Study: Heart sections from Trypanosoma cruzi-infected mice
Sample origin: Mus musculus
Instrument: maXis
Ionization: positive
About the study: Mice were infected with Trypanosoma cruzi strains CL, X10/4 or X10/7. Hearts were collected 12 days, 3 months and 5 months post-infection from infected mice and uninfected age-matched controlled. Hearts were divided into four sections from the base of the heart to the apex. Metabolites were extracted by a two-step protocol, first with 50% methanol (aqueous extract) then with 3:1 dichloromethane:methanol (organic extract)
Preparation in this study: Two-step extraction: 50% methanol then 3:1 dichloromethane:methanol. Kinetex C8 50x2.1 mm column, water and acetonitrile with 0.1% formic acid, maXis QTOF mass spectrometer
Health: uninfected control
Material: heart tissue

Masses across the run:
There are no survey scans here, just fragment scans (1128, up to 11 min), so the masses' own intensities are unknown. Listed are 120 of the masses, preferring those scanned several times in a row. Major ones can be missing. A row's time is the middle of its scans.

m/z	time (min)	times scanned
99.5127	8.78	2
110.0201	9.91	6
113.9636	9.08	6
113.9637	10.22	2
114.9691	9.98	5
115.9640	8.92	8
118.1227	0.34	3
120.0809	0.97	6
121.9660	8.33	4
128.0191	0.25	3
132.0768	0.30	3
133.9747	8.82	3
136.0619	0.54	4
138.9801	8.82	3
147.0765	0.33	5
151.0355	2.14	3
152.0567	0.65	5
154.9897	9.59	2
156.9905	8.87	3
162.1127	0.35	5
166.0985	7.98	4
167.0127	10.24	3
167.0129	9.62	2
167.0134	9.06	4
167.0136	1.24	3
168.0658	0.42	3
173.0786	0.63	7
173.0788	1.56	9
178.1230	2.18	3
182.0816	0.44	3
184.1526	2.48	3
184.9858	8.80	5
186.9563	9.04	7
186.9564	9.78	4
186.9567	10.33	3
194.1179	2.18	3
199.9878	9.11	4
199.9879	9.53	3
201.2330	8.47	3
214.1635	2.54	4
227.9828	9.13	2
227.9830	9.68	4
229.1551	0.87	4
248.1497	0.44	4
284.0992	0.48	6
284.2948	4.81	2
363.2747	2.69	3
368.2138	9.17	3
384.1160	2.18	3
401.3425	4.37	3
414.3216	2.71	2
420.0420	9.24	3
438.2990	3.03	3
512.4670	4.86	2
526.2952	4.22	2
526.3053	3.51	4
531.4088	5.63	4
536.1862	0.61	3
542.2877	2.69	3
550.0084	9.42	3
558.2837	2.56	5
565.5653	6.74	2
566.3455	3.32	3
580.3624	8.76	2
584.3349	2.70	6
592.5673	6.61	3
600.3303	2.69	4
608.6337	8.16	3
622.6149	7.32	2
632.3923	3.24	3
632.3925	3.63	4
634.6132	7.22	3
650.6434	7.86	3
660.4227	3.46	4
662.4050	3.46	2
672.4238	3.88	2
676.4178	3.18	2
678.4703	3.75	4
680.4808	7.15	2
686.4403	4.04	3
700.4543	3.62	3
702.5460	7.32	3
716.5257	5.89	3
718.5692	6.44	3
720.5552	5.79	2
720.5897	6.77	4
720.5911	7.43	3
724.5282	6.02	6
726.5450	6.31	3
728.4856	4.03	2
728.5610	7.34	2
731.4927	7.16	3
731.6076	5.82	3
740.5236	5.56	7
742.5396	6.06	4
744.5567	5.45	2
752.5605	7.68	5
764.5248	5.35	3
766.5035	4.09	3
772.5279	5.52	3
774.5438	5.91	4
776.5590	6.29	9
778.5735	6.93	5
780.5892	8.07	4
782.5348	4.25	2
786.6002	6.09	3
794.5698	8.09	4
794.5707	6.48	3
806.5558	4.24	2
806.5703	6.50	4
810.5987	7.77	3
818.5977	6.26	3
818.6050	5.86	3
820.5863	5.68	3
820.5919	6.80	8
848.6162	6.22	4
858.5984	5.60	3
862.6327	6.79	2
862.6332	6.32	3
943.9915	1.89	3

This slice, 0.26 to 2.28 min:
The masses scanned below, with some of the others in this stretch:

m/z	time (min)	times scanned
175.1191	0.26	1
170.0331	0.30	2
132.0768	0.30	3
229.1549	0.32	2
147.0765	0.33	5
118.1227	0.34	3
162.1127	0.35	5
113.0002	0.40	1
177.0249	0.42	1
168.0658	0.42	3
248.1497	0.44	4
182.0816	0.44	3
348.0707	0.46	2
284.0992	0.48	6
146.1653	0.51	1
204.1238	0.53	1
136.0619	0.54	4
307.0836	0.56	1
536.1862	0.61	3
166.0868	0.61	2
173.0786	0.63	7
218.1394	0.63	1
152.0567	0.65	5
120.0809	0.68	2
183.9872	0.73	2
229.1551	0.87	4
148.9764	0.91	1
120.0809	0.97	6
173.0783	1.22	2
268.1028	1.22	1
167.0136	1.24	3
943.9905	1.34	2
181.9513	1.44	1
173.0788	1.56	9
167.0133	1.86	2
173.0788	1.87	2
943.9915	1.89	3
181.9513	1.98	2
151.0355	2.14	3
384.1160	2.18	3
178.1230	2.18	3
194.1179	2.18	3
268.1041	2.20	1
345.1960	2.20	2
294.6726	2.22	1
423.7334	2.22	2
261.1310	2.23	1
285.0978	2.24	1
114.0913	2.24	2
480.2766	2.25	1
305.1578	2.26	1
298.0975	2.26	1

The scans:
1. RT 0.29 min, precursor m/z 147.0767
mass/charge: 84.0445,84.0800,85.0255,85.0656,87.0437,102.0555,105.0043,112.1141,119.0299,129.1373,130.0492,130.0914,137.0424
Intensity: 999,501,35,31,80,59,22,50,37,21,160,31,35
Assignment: [M+H]+ of C5H10N2O3, probably Glutamine, NC(=O)CCC(N)C(=O)O. Confidence 0.86. Class: Carboxylic acids and derivatives.
Candidates for C5H10N2O3 [M+H]+, with the chance of each: Glutamine, NC(=O)CCC(N)C(=O)O 0.86; not listed 0.14
Assigned peaks: 84.0445 C4H6NO+ loss of CH5NO2; 87.0437 C4H7O2+ loss of CH4N2O; 102.0555 C4H8NO2+ loss of CH3NO; 130.0492 C5H8NO3+ loss of NH3

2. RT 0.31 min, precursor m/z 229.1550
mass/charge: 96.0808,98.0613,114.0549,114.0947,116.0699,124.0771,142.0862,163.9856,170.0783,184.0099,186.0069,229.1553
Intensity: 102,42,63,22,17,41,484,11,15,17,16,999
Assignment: Ion C11H21N2O3+, likely [M+H]+ of C11H20N2O3; structure open. A better scan would help confirm this. Confidence 0.73.
Assigned peaks: 96.0808 C6H10N+; 114.0549 C5H8NO2+; 142.0862 C7H12NO2+ loss of C4H9NO; 229.1553 C11H21N2O3+ precursor

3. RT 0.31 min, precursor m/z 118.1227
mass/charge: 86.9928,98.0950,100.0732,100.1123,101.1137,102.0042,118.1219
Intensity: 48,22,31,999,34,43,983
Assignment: Tentatively N,N-Diethylethanolamine, CCN(CC)CCO (C6H15NO, [M+H]+). Confidence 0.60.
Candidates for C6H15NO [M+H]+, with the chance of each: N,N-Diethylethanolamine, CCN(CC)CCO 0.60; not listed 0.40
Assigned peaks: 100.1123 C6H14N+ loss of H2O; 118.1219 C6H16NO+ precursor

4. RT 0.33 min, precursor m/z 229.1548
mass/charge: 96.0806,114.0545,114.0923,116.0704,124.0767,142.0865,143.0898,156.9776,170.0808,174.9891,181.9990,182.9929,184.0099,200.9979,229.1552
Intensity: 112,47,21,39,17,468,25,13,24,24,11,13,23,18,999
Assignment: Ion C11H21N2O3+, likely [M+H]+ of C11H20N2O3; structure open. A better scan would help confirm this. Confidence 0.73.
Assigned peaks: 96.0806 C6H10N+; 114.0545 C5H8NO2+; 114.0923 C6H12NO+; 116.0704 C5H10NO2+; 142.0865 C7H12NO2+ loss of C4H9NO; 170.0808 C8H12NO3+ loss of C3H9N; 229.1552 C11H21N2O3+ precursor

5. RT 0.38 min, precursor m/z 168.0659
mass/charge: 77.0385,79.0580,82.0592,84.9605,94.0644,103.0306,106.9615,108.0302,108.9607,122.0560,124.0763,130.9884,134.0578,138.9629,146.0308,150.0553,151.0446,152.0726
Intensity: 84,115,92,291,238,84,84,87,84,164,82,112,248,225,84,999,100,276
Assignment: Ion C8H10NO3+, likely [M+H]+ of C8H9NO3; structure open.

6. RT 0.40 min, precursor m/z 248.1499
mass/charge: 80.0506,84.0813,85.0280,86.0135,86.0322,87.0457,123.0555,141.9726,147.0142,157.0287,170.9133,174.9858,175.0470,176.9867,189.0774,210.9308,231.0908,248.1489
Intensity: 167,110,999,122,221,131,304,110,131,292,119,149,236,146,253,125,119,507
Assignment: Tentatively the lipid CAR 4:0;O (C11H21NO5, [M+H]+).

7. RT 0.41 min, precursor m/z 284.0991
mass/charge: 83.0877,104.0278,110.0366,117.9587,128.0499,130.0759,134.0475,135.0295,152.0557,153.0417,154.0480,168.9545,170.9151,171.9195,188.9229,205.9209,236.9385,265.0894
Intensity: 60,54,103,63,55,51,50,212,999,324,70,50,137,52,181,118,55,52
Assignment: Ion C10H14N5O5+, likely [M+H]+ of C10H13N5O5; structure open. Confidence 0.90. Class: Purine nucleosides.
Candidates for C10H13N5O5 [M+H]+, with the chance of each: Guanosine, Nc1nc2c(ncn2C2OC(CO)C(O)C2O)c(=O)[nH]1 0.26; 7-beta-Ribofuranosylguanine, Nc1nc2ncn(C3OC(CO)C(O)C3O)c2c(=O)[nH]1 0.11; Crotonoside, Nc1nc(O)nc2c1ncn2C1OC(CO)C(O)C1O 0.10; not listed 0.53
Assigned peaks: 110.0366 C6H6O2+•; 153.0417 C7H7NO3+•

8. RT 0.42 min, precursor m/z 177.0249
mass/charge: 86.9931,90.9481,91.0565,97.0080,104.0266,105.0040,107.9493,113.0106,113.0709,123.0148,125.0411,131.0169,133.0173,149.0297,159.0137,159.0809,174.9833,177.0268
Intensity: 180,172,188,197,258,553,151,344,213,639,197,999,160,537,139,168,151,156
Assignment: Mass differences fit H2O to 159.0137, CO to 149.0297.

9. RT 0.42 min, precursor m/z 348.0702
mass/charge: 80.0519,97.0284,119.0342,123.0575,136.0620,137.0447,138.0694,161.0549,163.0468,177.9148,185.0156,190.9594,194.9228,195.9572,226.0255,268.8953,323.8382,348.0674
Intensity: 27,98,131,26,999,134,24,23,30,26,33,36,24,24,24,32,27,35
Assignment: Ion C10H15N5O7P+, likely [M+H]+ of C10H14N5O7P; structure open. Confidence 0.92. Class: Purine nucleotides.
Candidates for C10H14N5O7P [M+H]+, with the chance of each: 2'-Adenylic acid, Nc1ncnc2c1ncn2C1OC(CO)C(O)C1OP(=O)(O)O 0.25; adenosine 5'-monophosphate, Nc1ncnc2c1ncn2C1OC(COP(=O)(O)O)C(O)C1O 0.18; Alpha-adenosine monophosphate, Nc1ncnc2ncn(C3OC(COP(=O)(O)O)C(O)C3O)c12 0.12; N=c1ncn(C2OC(COP(=O)(O)O)C(O)C2O)c2nc[nH]c12 0.07; 3'-AMP, Nc1ncnc2c1ncn2C1OC(CO)C(OP(=O)(O)O)C1O 0.06; not listed 0.32
Assigned peaks: 97.0284 C5H5O2+; 119.0342 C4H7O4+; 136.0620 C5H6N5+; 348.0674 C10H15N5O7P+ precursor

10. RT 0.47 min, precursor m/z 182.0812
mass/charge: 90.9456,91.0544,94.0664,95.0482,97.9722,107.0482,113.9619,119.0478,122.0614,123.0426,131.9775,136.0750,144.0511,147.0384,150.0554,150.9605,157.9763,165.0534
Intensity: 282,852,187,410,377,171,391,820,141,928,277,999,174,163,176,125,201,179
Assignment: Ion formula C9H12NO3+; adduct and structure open.

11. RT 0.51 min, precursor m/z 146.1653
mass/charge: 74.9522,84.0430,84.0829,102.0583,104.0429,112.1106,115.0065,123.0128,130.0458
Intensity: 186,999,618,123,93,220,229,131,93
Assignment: Ion formula C7H20N3+; adduct and structure open. Some main peaks are unassigned, so the spectrum may be mixed.

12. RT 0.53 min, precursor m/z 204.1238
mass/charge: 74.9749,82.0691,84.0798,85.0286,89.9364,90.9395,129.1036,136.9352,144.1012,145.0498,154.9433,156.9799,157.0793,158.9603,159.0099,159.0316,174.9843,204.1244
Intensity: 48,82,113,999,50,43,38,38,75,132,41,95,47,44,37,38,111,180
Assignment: Ion formula C9H18NO4+; adduct and structure open. A better scan would help confirm this. Confidence 0.92.
Assigned peaks: 84.0798 C5H10N+; 85.0286 C4H5O2+; 144.1012 C7H14NO2+ loss of C2H4O2; 145.0498 C6H9O4+ loss of C3H9N; 204.1244 C9H18NO4+ precursor

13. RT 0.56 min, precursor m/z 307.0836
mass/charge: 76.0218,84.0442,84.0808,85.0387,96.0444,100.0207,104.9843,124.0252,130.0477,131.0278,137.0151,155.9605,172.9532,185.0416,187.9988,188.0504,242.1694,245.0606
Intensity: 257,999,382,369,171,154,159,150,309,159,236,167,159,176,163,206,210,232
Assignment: Low-mass fragments fit 96.0444 C5H6NO+, 84.0808 C5H10N+, 84.0442 C4H6NO+. Often a marker: 84.0808 (lysine or pipecolate immonium), 84.0442 (glutamate or glutamine fragment); isomers are possible.

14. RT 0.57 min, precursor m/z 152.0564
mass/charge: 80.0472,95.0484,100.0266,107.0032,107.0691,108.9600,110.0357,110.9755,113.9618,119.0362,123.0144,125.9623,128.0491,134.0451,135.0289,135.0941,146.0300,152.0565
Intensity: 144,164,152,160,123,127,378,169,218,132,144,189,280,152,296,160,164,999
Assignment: Best ion formula, uncertain: C5H6N5O+.

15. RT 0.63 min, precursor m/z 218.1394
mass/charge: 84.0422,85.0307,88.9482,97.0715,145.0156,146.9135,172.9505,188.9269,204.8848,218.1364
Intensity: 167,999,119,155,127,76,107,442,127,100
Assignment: Best ion formula, uncertain: C10H20NO4+. Some main peaks are unassigned, so the spectrum may be mixed.

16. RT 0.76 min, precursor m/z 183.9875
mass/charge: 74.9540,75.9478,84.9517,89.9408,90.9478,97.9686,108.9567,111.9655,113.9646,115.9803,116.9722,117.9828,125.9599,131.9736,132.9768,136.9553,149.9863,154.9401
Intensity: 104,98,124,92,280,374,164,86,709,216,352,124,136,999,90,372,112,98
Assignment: Likely inorganic or metal-containing ion. Confidence 0.80.

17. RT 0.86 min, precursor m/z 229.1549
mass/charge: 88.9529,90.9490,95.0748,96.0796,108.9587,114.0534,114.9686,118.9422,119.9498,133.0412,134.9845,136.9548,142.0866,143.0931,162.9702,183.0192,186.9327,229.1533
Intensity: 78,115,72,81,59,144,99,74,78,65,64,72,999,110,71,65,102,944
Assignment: Best ion formula, uncertain: C11H21N2O3+. Confidence 0.53.
Assigned peaks: 142.0866 C7H12NO2+ loss of C4H9NO; 229.1533 C11H21N2O3+ precursor

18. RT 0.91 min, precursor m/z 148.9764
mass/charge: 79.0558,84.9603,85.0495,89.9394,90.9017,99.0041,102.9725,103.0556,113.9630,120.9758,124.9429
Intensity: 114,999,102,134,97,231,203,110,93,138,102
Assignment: Likely inorganic or metal-containing ion. A better scan would help confirm this. Confidence 0.73.

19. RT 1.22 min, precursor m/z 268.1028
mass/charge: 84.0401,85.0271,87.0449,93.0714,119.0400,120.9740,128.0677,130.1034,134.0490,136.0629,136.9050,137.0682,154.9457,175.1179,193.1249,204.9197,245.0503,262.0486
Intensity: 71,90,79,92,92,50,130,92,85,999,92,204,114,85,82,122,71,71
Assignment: Ion C10H14N5O4+, likely [M+H]+ of C10H13N5O4; structure open. A better scan would help confirm this. Confidence 0.72.
Candidates for C10H13N5O4 [M+H]+, with the chance of each: Adenosine, Nc1ncnc2c1ncn2C1OC(CO)C(O)C1O 0.16; not listed 0.84
Assigned peaks: 87.0449 C4H7O2+; 136.0629 C7H8N2O+•

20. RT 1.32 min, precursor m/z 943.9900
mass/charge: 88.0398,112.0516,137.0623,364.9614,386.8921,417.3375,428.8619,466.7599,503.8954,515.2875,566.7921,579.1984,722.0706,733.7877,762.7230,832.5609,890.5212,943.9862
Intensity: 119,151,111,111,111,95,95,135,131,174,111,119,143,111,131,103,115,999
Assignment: Low-mass fragments fit 88.0398 C3H6NO2+.

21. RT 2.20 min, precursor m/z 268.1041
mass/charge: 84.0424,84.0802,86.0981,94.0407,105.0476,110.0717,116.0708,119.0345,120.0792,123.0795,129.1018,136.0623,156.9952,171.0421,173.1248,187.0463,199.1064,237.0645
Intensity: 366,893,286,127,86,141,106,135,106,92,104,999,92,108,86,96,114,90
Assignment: Best ion formula, uncertain: C10H14N5O4+. Confidence 0.53.
Assigned peaks: 84.0802 C5H10N+; 94.0407 C4H4N3+; 110.0717 C5H8N3+; 116.0708 C5H10NO2+; 136.0623 C5H6N5+; 171.0421 C9H5N3O+•; 187.0463 C5H7N4O4+ loss of C5H7N; 199.1064 C7H13N5O2+•

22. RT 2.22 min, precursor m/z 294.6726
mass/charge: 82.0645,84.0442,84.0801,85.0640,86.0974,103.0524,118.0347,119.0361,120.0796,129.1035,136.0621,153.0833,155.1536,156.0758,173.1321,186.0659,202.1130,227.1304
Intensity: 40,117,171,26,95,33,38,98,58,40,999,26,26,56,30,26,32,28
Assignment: Low-mass fragments fit 84.0801 C5H10N+, 84.0442 C4H6NO+. Often a marker: 84.0801 (lysine or pipecolate immonium); isomers are possible.

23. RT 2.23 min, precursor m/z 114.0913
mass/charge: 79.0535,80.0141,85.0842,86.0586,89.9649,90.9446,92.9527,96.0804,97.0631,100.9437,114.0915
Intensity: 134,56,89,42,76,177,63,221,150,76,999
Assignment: Best ion formula, uncertain: C6H12NO+. A better scan would help confirm this.

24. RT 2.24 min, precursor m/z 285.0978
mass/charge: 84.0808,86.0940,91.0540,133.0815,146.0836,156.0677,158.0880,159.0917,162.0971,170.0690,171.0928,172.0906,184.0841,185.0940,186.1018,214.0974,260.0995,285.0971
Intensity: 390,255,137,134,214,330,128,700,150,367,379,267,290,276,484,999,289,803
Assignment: Low-mass fragments fit 159.0917 C10H11N2+, 91.0540 C7H7+, 84.0808 C5H10N+. Often a marker: 159.0917 (tryptophan immonium), 84.0808 (lysine or pipecolate immonium); isomers are possible. Candidate ion formulas, none certain: C14H13N4O3+, score 0.22.

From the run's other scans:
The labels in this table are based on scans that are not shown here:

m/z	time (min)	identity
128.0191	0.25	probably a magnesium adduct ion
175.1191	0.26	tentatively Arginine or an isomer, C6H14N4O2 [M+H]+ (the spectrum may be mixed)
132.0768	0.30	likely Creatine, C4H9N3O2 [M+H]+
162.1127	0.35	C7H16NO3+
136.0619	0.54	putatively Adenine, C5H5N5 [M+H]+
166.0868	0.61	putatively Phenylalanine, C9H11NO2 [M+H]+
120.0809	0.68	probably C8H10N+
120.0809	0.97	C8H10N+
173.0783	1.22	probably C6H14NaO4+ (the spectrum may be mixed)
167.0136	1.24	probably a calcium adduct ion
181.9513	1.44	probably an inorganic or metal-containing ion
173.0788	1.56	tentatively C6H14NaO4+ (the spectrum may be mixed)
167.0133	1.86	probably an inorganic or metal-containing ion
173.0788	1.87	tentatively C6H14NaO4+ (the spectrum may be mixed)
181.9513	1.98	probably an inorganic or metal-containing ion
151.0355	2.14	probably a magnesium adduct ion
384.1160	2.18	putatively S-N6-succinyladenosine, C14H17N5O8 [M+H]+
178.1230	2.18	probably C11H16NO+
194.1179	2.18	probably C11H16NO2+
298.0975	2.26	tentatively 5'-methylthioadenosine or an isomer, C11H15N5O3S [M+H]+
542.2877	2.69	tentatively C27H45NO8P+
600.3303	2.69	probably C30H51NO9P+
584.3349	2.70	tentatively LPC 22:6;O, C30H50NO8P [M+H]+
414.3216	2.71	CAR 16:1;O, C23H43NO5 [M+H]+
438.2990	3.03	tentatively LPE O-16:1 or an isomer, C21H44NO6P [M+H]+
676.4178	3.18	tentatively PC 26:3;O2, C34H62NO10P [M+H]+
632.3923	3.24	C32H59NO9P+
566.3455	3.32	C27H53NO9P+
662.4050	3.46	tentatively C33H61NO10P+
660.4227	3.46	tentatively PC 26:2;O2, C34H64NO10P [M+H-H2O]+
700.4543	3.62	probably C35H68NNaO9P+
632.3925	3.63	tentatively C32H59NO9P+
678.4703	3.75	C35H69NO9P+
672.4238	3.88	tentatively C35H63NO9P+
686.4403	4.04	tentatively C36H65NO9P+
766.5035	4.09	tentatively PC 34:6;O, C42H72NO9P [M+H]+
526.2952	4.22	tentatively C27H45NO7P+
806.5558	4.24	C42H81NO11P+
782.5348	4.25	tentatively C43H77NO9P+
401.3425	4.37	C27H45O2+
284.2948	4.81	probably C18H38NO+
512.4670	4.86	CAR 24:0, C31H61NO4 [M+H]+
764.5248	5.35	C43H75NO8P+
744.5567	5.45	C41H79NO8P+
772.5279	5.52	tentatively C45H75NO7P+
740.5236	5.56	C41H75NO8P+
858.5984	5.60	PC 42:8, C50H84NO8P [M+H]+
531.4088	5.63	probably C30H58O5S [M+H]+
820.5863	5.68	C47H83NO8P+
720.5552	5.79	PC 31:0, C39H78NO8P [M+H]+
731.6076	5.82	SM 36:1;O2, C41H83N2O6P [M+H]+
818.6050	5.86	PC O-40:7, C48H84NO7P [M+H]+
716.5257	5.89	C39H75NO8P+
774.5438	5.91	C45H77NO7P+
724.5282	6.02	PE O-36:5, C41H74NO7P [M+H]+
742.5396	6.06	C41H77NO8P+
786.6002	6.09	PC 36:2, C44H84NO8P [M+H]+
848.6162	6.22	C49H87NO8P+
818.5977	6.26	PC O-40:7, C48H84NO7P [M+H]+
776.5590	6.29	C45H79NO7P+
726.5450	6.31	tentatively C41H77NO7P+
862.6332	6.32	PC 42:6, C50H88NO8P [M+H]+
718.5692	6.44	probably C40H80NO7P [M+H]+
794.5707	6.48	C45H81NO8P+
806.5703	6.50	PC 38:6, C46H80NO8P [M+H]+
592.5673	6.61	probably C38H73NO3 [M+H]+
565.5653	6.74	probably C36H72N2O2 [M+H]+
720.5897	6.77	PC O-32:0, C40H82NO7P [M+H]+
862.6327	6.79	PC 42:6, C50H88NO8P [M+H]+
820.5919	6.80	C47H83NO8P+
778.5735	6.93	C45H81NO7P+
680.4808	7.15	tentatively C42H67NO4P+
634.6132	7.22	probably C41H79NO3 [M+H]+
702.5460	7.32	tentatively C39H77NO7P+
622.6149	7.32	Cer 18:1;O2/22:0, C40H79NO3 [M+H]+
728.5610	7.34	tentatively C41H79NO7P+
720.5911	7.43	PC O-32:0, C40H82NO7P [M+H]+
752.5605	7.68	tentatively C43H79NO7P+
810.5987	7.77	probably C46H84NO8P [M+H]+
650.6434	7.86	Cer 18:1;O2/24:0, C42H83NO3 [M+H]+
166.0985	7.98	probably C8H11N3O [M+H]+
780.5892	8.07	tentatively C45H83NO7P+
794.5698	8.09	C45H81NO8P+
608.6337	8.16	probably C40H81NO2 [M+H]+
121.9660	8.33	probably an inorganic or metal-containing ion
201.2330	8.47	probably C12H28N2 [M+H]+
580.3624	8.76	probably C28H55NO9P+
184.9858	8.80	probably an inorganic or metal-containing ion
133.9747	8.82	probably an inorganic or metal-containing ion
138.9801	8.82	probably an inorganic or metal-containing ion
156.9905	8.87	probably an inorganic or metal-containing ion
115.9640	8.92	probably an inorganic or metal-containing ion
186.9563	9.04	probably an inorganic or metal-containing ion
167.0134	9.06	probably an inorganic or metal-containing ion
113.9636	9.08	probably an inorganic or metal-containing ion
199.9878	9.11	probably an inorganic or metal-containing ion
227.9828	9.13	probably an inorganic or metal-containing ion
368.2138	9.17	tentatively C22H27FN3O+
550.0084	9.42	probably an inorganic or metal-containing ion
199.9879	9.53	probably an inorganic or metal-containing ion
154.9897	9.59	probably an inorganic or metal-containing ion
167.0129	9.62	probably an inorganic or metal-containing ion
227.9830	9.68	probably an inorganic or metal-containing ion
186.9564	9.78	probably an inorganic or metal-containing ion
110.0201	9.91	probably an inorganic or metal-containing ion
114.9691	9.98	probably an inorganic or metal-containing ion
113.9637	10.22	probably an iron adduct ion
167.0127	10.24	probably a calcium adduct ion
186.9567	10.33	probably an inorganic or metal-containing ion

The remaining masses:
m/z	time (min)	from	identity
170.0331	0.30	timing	probably [M+K]+ of the molecule that gives 132.0768 (likely Creatine)
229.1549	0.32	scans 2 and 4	probably C11H20N2O3 [M+H]+
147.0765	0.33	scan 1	likely Glutamine, C5H10N2O3 [M+H]+
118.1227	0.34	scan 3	tentatively N,N-Diethylethanolamine, C6H15NO [M+H]+, usually a lab contaminant
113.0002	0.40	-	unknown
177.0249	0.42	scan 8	unknown
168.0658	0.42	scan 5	probably C8H9NO3 [M+H]+
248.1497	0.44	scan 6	tentatively CAR 4:0;O, C11H21NO5 [M+H]+
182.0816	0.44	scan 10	probably C9H12NO3+
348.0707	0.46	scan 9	probably C10H14N5O7P [M+H]+
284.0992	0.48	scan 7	probably C10H13N5O5 [M+H]+
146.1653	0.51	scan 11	probably C7H20N3+ (the spectrum may be mixed)
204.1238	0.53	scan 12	probably C9H18NO4+
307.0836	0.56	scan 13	unknown
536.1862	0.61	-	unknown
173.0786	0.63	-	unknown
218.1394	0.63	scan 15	tentatively C10H20NO4+ (the spectrum may be mixed)
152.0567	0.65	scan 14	tentatively C5H6N5O+
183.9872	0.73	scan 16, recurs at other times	probably an inorganic or metal-containing ion (perhaps background, or a peak's tail)
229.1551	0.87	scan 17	tentatively C11H21N2O3+
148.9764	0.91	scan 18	probably an inorganic or metal-containing ion
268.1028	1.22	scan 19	probably C10H13N5O4 [M+H]+
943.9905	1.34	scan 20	unknown
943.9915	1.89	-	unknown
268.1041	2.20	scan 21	tentatively C10H14N5O4+
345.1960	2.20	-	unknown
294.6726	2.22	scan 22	unknown
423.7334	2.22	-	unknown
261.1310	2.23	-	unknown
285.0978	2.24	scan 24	unknown
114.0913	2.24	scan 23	tentatively C6H12NO+
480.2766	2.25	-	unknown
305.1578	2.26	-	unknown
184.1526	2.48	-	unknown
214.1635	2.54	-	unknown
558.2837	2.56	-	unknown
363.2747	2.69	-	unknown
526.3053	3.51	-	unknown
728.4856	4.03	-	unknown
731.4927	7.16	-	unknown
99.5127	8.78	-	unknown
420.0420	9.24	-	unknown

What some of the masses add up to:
- At 0.30 min, 2 masses probably come from one molecule, likely Creatine (C4H9N3O2): 132.0768 [M+H]+ and 170.0331 [M+K]+.